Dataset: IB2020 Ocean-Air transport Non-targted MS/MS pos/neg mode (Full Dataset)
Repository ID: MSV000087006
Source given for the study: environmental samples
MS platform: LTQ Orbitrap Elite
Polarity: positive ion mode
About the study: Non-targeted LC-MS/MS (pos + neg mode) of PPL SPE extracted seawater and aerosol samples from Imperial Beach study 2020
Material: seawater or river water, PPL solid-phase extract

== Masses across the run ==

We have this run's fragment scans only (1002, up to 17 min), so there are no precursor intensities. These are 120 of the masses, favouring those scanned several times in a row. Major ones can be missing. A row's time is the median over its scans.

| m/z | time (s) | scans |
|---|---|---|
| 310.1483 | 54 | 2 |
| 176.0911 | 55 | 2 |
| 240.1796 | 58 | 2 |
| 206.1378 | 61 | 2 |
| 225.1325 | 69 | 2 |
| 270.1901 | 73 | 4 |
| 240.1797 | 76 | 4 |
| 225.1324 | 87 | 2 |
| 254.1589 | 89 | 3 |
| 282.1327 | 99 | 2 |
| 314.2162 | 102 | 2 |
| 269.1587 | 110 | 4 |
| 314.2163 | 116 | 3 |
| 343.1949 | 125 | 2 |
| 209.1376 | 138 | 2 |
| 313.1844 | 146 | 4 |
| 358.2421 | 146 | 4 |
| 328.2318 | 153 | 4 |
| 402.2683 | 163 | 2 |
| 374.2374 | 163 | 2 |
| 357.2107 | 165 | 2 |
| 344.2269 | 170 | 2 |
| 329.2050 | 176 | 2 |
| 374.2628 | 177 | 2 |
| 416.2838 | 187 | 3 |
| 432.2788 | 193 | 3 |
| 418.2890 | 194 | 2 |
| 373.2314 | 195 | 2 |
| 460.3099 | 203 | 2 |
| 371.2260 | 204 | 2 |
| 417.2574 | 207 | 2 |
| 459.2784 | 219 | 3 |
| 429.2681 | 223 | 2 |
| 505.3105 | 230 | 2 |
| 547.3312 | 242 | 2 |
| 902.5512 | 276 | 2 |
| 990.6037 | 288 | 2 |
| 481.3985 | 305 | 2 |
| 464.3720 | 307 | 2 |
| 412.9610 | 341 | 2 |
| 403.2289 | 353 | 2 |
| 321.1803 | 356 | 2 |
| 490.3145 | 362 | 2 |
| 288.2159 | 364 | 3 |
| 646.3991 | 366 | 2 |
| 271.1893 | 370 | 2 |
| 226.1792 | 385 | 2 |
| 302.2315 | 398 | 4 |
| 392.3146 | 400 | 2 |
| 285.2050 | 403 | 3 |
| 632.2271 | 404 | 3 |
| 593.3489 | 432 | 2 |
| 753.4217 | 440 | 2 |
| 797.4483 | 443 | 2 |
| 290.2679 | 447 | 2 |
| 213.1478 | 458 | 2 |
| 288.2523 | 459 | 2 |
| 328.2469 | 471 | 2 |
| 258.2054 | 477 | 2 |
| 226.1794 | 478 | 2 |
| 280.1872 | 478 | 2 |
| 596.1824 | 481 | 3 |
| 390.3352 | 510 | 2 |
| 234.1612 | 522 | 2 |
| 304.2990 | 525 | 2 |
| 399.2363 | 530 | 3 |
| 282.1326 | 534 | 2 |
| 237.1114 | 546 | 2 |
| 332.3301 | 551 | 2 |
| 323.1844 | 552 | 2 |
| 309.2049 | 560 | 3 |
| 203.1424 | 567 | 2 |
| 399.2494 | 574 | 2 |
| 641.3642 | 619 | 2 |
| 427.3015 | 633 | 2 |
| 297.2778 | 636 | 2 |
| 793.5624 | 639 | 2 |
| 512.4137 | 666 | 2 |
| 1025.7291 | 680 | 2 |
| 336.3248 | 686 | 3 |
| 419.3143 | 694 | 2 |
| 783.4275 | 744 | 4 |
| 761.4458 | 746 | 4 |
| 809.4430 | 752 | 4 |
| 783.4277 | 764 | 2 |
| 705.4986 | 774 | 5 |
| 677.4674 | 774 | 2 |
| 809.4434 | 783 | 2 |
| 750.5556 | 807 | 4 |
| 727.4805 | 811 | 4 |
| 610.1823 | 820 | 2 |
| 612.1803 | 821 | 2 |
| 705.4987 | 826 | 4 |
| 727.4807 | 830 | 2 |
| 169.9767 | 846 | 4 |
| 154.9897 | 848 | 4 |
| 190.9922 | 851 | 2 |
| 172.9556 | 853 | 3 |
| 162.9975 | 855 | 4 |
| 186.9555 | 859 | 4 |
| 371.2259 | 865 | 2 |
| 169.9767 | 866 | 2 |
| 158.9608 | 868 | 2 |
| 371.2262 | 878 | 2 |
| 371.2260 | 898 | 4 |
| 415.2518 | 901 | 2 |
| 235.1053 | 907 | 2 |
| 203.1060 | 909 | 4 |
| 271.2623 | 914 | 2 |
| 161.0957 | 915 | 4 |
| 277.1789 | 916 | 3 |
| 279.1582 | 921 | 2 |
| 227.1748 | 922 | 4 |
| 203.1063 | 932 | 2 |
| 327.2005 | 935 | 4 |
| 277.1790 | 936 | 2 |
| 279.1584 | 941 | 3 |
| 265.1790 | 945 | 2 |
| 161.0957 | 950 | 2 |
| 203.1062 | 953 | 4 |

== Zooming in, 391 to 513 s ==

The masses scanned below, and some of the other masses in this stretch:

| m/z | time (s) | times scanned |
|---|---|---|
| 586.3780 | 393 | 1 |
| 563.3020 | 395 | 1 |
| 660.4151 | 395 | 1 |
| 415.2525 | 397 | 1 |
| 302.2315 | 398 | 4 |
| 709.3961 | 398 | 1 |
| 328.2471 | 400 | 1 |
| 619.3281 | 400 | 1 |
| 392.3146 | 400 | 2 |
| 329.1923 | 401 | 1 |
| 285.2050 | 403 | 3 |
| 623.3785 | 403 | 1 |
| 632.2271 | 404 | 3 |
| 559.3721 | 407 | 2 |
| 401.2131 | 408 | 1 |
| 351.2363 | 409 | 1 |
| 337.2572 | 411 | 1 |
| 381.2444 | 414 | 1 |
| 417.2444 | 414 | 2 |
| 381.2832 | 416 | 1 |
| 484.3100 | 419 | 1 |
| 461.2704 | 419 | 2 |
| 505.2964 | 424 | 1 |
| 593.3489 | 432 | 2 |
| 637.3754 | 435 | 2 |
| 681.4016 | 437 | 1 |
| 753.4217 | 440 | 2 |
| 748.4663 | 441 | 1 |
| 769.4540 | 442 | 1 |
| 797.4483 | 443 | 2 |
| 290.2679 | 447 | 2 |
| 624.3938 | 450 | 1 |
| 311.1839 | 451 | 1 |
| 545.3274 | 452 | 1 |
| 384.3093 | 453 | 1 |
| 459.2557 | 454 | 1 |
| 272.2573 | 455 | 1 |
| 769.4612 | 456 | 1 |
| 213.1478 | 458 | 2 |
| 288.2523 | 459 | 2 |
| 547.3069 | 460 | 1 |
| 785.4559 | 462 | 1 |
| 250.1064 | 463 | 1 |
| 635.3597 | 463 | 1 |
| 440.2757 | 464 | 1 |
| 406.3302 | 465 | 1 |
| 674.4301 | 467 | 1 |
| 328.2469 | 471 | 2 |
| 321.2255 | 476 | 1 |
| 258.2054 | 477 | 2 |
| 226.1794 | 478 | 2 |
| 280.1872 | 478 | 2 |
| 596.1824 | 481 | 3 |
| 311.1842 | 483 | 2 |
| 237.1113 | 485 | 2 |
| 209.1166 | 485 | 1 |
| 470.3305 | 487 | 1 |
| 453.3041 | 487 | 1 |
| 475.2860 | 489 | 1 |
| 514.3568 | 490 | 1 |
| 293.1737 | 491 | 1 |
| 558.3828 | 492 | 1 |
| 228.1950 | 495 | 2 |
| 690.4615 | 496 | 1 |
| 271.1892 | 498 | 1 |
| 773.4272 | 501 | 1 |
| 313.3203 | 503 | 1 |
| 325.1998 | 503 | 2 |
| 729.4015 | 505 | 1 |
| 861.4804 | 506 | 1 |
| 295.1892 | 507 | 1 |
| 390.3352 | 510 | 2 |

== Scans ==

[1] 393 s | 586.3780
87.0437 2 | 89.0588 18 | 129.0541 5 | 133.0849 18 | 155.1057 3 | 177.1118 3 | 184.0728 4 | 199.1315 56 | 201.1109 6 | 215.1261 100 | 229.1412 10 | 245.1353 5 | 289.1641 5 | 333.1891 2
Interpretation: Likely formula C27H52O12 ([M+NH4]+, ion C27H56NO12+).
Assigned peaks:
  89.0588 C4H9O2+
  129.0541 C6H9O3+
  133.0849 C6H13O3+
  199.1315 C11H19O3+
  201.1109 C10H17O4+
  215.1261 C11H19O4+
  229.1412 C12H21O4+

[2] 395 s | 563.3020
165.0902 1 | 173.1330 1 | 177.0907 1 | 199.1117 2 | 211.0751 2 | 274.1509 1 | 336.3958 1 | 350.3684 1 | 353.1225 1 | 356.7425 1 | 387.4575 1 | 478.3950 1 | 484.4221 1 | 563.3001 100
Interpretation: Composition C25H48NaO12+; not identified further. Another ion of the same compound would help confirm this.

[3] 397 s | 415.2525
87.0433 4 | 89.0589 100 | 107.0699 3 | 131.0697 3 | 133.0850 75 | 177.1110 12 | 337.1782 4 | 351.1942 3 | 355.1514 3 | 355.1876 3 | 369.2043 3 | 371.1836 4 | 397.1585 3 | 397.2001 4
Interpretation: Tentatively Nonaethylene glycol, OCCOCCOCCOCCOCCOCCOCCOCCOCCO (C18H38O10, [M+H]+). Class: Organooxygen compounds.
Assigned peaks:
  87.0433 C4H7O2+
  89.0589 C4H9O2+
  133.0850 C6H13O3+
  177.1110 C8H17O4+
Structure candidates for C18H38O10 [M+H]+, most likely first:
  Nonaethylene glycol, OCCOCCOCCOCCOCCOCCOCCOCCOCCO (57%)
  not listed (43%)

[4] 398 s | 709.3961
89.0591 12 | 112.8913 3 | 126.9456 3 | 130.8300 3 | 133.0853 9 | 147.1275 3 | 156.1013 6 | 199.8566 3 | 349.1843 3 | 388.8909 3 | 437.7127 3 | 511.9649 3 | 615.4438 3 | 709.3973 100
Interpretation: Small ions: 156.1013 C8H14NO2+, 133.0853 C6H13O3+, 89.0591 C4H9O2+.

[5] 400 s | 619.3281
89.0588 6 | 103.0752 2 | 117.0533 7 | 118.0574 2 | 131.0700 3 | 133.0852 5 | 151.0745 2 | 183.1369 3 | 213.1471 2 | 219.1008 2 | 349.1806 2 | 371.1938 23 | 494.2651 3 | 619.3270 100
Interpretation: Small ions: 151.0745 C9H11O2+, 133.0852 C6H13O3+, 117.0533 C5H9O3+, 89.0588 C4H9O2+.

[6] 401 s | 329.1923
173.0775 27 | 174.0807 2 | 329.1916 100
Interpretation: Ion formula probably C15H30NaO6+.
Assigned peaks:
  173.0775 C6H14NaO4+
  329.1916 precursor

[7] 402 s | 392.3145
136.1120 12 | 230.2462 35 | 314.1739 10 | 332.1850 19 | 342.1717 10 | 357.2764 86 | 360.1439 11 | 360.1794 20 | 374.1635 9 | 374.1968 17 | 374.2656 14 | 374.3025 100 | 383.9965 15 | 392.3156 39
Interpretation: Likely formula C24H41NO3 ([M+H]+, ion C24H42NO3+).
Assigned peaks:
  136.1120 C9H14N+
  230.2462 C14H32NO+
  357.2764 C24H37O2+
  374.3025 C24H40NO2+
  392.3156 precursor

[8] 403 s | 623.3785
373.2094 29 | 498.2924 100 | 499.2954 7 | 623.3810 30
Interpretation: Ion formula probably C35H51N4O6+.
Assigned peaks:
  373.2094 C21H29N2O4+
  498.2924 C28H40N3O5+
  623.3810 precursor

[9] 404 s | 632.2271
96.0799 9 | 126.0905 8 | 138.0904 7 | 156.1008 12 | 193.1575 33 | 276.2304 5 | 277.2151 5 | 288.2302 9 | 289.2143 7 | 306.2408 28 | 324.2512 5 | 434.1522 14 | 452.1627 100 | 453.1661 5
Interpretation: Losses from the precursor: C6H12O6 to 452.1627. Small ions: 156.1008 C8H14NO2+, 138.0904 C8H12NO+, 126.0905 C7H12NO+, 96.0799 C6H10N+.

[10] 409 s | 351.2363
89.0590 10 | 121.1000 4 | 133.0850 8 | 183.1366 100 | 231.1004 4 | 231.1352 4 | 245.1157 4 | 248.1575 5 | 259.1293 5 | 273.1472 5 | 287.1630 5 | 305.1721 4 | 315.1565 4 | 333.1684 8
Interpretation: Likely formula C17H34O7 ([M+H]+, ion C17H35O7+). Another ion of the same compound would help confirm this.
Assigned peaks:
  89.0590 C4H9O2+
  133.0850 C6H13O3+
  183.1366 C11H19O2+

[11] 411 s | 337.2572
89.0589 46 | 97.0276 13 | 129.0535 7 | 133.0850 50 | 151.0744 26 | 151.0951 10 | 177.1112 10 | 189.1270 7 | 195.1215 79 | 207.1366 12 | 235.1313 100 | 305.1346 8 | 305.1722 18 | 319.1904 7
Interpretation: Likely formula C17H36O6 ([M+H]+, ion C17H37O6+).
Assigned peaks:
  89.0589 C4H9O2+
  97.0276 C5H5O2+
  129.0535 C6H9O3+
  133.0850 C6H13O3+
  151.0744 C9H11O2+
  151.0951 C6H15O4+
  177.1112 C8H17O4+
  195.1215 C8H19O5+

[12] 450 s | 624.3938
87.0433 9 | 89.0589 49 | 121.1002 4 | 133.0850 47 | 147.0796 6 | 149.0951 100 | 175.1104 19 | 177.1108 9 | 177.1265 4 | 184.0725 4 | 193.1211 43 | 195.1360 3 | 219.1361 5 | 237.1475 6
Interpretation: Tentative formulas, best first: C30H58NO12+ 0.66. If C30H58NO12+: fragment formulas: 237.1475 C14H21O3+, 219.1361 C14H19O2+, 193.1211 C12H17O2+, 177.1108 C8H17O4+, 175.1104 C12H15O+, 149.0951 C10H13O+, 147.0796 C10H11O+, 133.0850 C6H13O3+, 121.1002 C9H13+, 89.0589 C4H9O2+, 87.0433 C4H7O2+.

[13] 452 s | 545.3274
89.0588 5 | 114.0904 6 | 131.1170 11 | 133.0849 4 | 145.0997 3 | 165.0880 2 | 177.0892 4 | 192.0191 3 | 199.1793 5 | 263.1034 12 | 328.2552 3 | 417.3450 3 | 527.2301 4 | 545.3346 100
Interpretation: Small ions: 145.0997 C11H13+, 133.0849 C6H13O3+, 131.1170 C6H15N2O+, 114.0904 C6H12NO+, 89.0588 C4H9O2+.

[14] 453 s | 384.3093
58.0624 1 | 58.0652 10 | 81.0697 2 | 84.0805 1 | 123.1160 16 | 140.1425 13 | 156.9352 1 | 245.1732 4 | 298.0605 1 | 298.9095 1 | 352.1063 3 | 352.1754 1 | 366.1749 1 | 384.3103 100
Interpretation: Composition C22H42NO4+; not identified further. Class: Fatty Acyls.
Assigned peaks:
  58.0652 C3H8N+
  81.0697 C6H9+
  84.0805 C5H10N+
  123.1160 C9H15+
  140.1425 C9H18N+
  245.1732 C13H25O4+
  384.3103 precursor

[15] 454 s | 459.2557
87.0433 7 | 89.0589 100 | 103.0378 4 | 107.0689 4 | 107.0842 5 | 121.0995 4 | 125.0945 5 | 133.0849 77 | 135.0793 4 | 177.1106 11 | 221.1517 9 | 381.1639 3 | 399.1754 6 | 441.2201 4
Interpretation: Small ions: 133.0849 C6H13O3+, 89.0589 C4H9O2+, 87.0433 C4H7O2+.

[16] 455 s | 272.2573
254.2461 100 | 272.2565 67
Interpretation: Likely formula C16H33NO2 ([M+H]+, ion C16H34NO2+).
Assigned peaks:
  254.2461 C16H32NO+
  272.2565 precursor

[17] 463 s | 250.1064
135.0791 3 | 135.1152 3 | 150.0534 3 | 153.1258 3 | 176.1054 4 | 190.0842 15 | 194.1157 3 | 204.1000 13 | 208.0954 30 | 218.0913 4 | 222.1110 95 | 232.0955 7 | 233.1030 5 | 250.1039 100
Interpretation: Composition C13H16NO4+; not identified further.
Assigned peaks:
  176.1054 C11H14NO+
  190.0842 C11H12NO2+
  204.1000 C12H14NO2+
  208.0954 C11H14NO3+
  222.1110 C12H16NO3+
  232.0955 C13H14NO3+
  250.1039 precursor

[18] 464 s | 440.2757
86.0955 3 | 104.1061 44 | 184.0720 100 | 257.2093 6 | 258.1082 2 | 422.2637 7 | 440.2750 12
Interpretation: LPC 12:0, C20H42NO7P, [M+H]+; lysophosphatidylcholine by its class-specific fragments.
Assigned peaks:
  104.1061 C5H14NO+
  184.0720 C5H15NO4P+
  257.2093 C15H29O3+
  422.2637 C20H41NO6P+
  440.2750 precursor

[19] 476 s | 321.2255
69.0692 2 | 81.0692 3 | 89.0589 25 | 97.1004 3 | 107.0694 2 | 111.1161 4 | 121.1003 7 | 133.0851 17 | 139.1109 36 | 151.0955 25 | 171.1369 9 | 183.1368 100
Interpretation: Likely formula C16H32O6 ([M+H]+, ion C16H33O6+).
Assigned peaks:
  89.0589 C4H9O2+
  121.1003 C9H13+
  133.0851 C6H13O3+
  139.1109 C9H15O+
  151.0955 C6H15O4+
  171.1369 C10H19O2+

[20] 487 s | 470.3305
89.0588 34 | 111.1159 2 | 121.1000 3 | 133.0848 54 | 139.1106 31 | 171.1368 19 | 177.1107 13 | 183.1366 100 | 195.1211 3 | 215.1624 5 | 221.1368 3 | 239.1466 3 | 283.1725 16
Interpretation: Composition C22H48NO9+; not identified further. Another ion of the same compound would help confirm this.
Assigned peaks:
  89.0588 C4H9O2+
  133.0848 C6H13O3+
  139.1106 C9H15O+
  171.1368 C10H19O2+
  177.1107 C8H17O4+
  183.1366 C11H19O2+
  215.1624 C12H23O3+
  283.1725 C12H27O7+

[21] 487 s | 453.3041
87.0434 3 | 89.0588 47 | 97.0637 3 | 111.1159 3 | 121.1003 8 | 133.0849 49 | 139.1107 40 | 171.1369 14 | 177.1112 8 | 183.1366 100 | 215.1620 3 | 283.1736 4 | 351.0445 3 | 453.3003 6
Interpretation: Likely formula C22H44O9 ([M+H]+, ion C22H45O9+).
Assigned peaks:
  89.0588 C4H9O2+
  121.1003 C9H13+
  133.0849 C6H13O3+
  139.1107 C9H15O+
  171.1369 C10H19O2+
  177.1112 C8H17O4+
  183.1366 C11H19O2+
  283.1736 C12H27O7+
  453.3003 precursor

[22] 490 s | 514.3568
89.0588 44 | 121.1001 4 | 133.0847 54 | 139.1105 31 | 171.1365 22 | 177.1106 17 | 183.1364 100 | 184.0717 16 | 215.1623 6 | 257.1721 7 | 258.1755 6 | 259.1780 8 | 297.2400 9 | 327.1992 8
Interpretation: Likely formula C24H48O10 ([M+NH4]+, ion C24H52NO10+). Class: Fatty Acyls.
Assigned peaks:
  89.0588 C4H9O2+
  133.0847 C6H13O3+
  139.1105 C9H15O+
  171.1365 C10H19O2+
  177.1106 C8H17O4+
  183.1364 C11H19O2+
  215.1623 C12H23O3+
  257.1721 C14H25O4+
  327.1992 C14H31O8+

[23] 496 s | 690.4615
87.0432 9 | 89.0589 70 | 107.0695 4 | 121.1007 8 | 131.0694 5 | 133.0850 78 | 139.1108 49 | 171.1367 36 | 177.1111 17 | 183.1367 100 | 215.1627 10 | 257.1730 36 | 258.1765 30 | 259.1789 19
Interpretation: Likely formula C32H64O14 ([M+NH4]+, ion C32H68NO14+). Class: Fatty Acyls.
Assigned peaks:
  87.0432 C4H7O2+
  89.0589 C4H9O2+
  121.1007 C9H13+
  131.0694 C6H11O3+
  133.0850 C6H13O3+
  139.1108 C9H15O+
  171.1367 C10H19O2+
  177.1111 C8H17O4+
  183.1367 C11H19O2+
  215.1627 C12H23O3+
  257.1730 C14H25O4+

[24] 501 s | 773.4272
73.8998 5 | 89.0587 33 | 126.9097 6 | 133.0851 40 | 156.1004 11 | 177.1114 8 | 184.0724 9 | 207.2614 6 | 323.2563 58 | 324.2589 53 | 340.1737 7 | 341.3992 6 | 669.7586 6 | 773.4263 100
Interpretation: Small ions: 156.1004 C8H14NO2+, 133.0851 C6H13O3+, 89.0587 C4H9O2+.

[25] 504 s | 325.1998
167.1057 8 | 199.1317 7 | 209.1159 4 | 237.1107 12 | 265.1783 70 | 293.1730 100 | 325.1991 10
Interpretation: Composition C18H29O5+; not identified further.
Assigned peaks:
  167.1057 C10H15O2+
  199.1317 C11H19O3+
  209.1159 C12H17O3+
  237.1107 C13H17O4+
  265.1783 C16H25O3+
  293.1730 C17H25O4+
  325.1991 precursor

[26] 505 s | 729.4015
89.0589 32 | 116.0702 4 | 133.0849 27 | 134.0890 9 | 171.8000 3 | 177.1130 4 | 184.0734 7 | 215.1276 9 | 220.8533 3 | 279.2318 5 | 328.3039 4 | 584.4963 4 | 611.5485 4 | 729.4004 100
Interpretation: Small ions: 133.0849 C6H13O3+, 116.0702 C5H10NO2+, 89.0589 C4H9O2+.

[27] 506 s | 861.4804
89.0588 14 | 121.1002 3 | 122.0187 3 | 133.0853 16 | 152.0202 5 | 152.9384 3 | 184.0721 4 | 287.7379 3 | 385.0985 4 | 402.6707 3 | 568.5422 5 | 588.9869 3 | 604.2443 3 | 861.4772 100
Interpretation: Small ions: 133.0853 C6H13O3+, 121.1002 C9H13+, 89.0588 C4H9O2+.

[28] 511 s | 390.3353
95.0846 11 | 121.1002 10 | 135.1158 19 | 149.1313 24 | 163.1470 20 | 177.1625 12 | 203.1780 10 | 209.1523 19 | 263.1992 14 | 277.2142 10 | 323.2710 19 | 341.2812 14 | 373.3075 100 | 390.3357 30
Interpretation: Composition C25H44NO2+; not identified further. Class: Steroids and steroid derivatives.
Assigned peaks:
  95.0846 C7H11+
  121.1002 C9H13+
  135.1158 C10H15+
  149.1313 C11H17+
  163.1470 C12H19+
  177.1625 C13H21+
  203.1780 C15H23+
  209.1523 C13H21O2+
  263.1992 C17H27O2+
  277.2142 C18H29O2+
  323.2710 C24H35+
  341.2812 C24H37O+
  373.3075 C25H41O2+
  390.3357 precursor

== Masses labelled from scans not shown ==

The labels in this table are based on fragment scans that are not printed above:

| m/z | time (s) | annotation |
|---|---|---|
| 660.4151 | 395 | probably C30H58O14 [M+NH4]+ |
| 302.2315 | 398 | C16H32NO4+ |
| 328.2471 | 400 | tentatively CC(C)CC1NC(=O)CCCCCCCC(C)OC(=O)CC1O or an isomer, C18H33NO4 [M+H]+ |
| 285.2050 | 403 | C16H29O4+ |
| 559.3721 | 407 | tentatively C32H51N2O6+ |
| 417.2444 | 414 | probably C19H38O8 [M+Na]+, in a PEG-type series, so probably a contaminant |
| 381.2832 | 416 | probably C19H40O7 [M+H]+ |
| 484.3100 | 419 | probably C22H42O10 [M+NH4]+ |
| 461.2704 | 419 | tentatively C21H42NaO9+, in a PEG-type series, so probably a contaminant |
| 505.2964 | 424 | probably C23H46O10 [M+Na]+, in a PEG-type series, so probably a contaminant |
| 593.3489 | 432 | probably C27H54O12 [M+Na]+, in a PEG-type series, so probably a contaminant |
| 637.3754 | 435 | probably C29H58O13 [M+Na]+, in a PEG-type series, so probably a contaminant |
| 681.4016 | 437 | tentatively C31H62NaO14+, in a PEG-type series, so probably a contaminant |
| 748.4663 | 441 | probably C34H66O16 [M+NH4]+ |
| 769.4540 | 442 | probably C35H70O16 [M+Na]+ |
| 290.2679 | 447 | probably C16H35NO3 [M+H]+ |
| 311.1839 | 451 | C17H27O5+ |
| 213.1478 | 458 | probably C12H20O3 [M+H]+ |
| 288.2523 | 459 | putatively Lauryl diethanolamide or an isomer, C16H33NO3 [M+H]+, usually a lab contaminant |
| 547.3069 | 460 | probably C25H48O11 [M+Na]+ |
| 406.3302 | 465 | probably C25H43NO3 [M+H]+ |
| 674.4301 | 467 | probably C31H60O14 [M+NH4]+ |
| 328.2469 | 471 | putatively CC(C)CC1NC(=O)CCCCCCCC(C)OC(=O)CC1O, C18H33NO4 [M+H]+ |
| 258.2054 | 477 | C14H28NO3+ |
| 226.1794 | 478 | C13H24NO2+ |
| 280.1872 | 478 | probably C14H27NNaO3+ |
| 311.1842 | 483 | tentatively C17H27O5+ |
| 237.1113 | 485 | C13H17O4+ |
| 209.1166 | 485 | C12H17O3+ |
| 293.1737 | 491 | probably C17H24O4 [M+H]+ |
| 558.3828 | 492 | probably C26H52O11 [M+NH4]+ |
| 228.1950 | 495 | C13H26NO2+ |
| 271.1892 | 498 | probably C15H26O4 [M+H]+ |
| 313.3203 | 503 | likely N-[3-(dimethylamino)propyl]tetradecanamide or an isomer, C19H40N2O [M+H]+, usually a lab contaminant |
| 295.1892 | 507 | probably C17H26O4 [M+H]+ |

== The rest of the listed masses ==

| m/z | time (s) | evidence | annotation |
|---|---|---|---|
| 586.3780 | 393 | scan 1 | probably C27H52O12 [M+NH4]+ |
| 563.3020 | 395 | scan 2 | probably C25H48NaO12+ |
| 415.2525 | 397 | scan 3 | tentatively Nonaethylene glycol, C18H38O10 [M+H]+, usually a lab contaminant |
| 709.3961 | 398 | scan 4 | unknown |
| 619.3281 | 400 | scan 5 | unknown |
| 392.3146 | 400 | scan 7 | probably C24H41NO3 [M+H]+ |
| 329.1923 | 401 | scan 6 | tentatively C15H30NaO6+, in a PEG-type series, so probably a contaminant |
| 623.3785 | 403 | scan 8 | tentatively C35H51N4O6+ |
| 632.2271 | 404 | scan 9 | unknown |
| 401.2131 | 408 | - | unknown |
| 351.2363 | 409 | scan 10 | probably C17H34O7 [M+H]+ |
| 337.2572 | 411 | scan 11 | probably C17H36O6 [M+H]+ |
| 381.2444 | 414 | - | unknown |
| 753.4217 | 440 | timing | probably [M+Na]+ of the molecule that gives 748.4663 (C34H66O16) |
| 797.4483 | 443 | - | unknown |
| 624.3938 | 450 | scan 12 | unknown |
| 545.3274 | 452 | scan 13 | unknown |
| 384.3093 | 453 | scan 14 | C22H42NO4+ |
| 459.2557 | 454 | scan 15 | unknown |
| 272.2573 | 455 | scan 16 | probably C16H33NO2 [M+H]+ |
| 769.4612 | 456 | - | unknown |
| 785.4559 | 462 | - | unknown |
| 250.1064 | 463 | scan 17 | C13H16NO4+ |
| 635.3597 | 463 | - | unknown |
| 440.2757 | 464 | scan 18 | LPC 12:0, C20H42NO7P [M+H]+ |
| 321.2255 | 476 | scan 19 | probably C16H32O6 [M+H]+ |
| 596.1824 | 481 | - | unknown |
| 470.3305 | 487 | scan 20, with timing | probably [M+NH4]+ of the molecule that gives 453.3041 (C22H44O9) |
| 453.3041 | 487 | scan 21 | probably C22H44O9 [M+H]+ |
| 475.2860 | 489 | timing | probably [M+Na]+ of the molecule that gives 453.3041 (C22H44O9) |
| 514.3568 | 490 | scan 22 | probably C24H48O10 [M+NH4]+ |
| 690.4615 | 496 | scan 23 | probably C32H64O14 [M+NH4]+ |
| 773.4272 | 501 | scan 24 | unknown |
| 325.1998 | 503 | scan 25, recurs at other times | C18H29O5+ (perhaps background, or a peak's tail) |
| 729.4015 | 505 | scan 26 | unknown |
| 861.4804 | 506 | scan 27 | unknown |
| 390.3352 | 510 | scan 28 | C25H44NO2+ |

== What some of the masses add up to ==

- At 441 s, 2 masses probably come from one molecule, C34H66O16: 748.4663 [M+NH4]+ and 753.4217 [M+Na]+.
- At 487 s, 3 masses probably come from one molecule, C22H44O9: 453.3041 [M+H]+, 475.2860 [M+Na]+ and 470.3305 [M+NH4]+.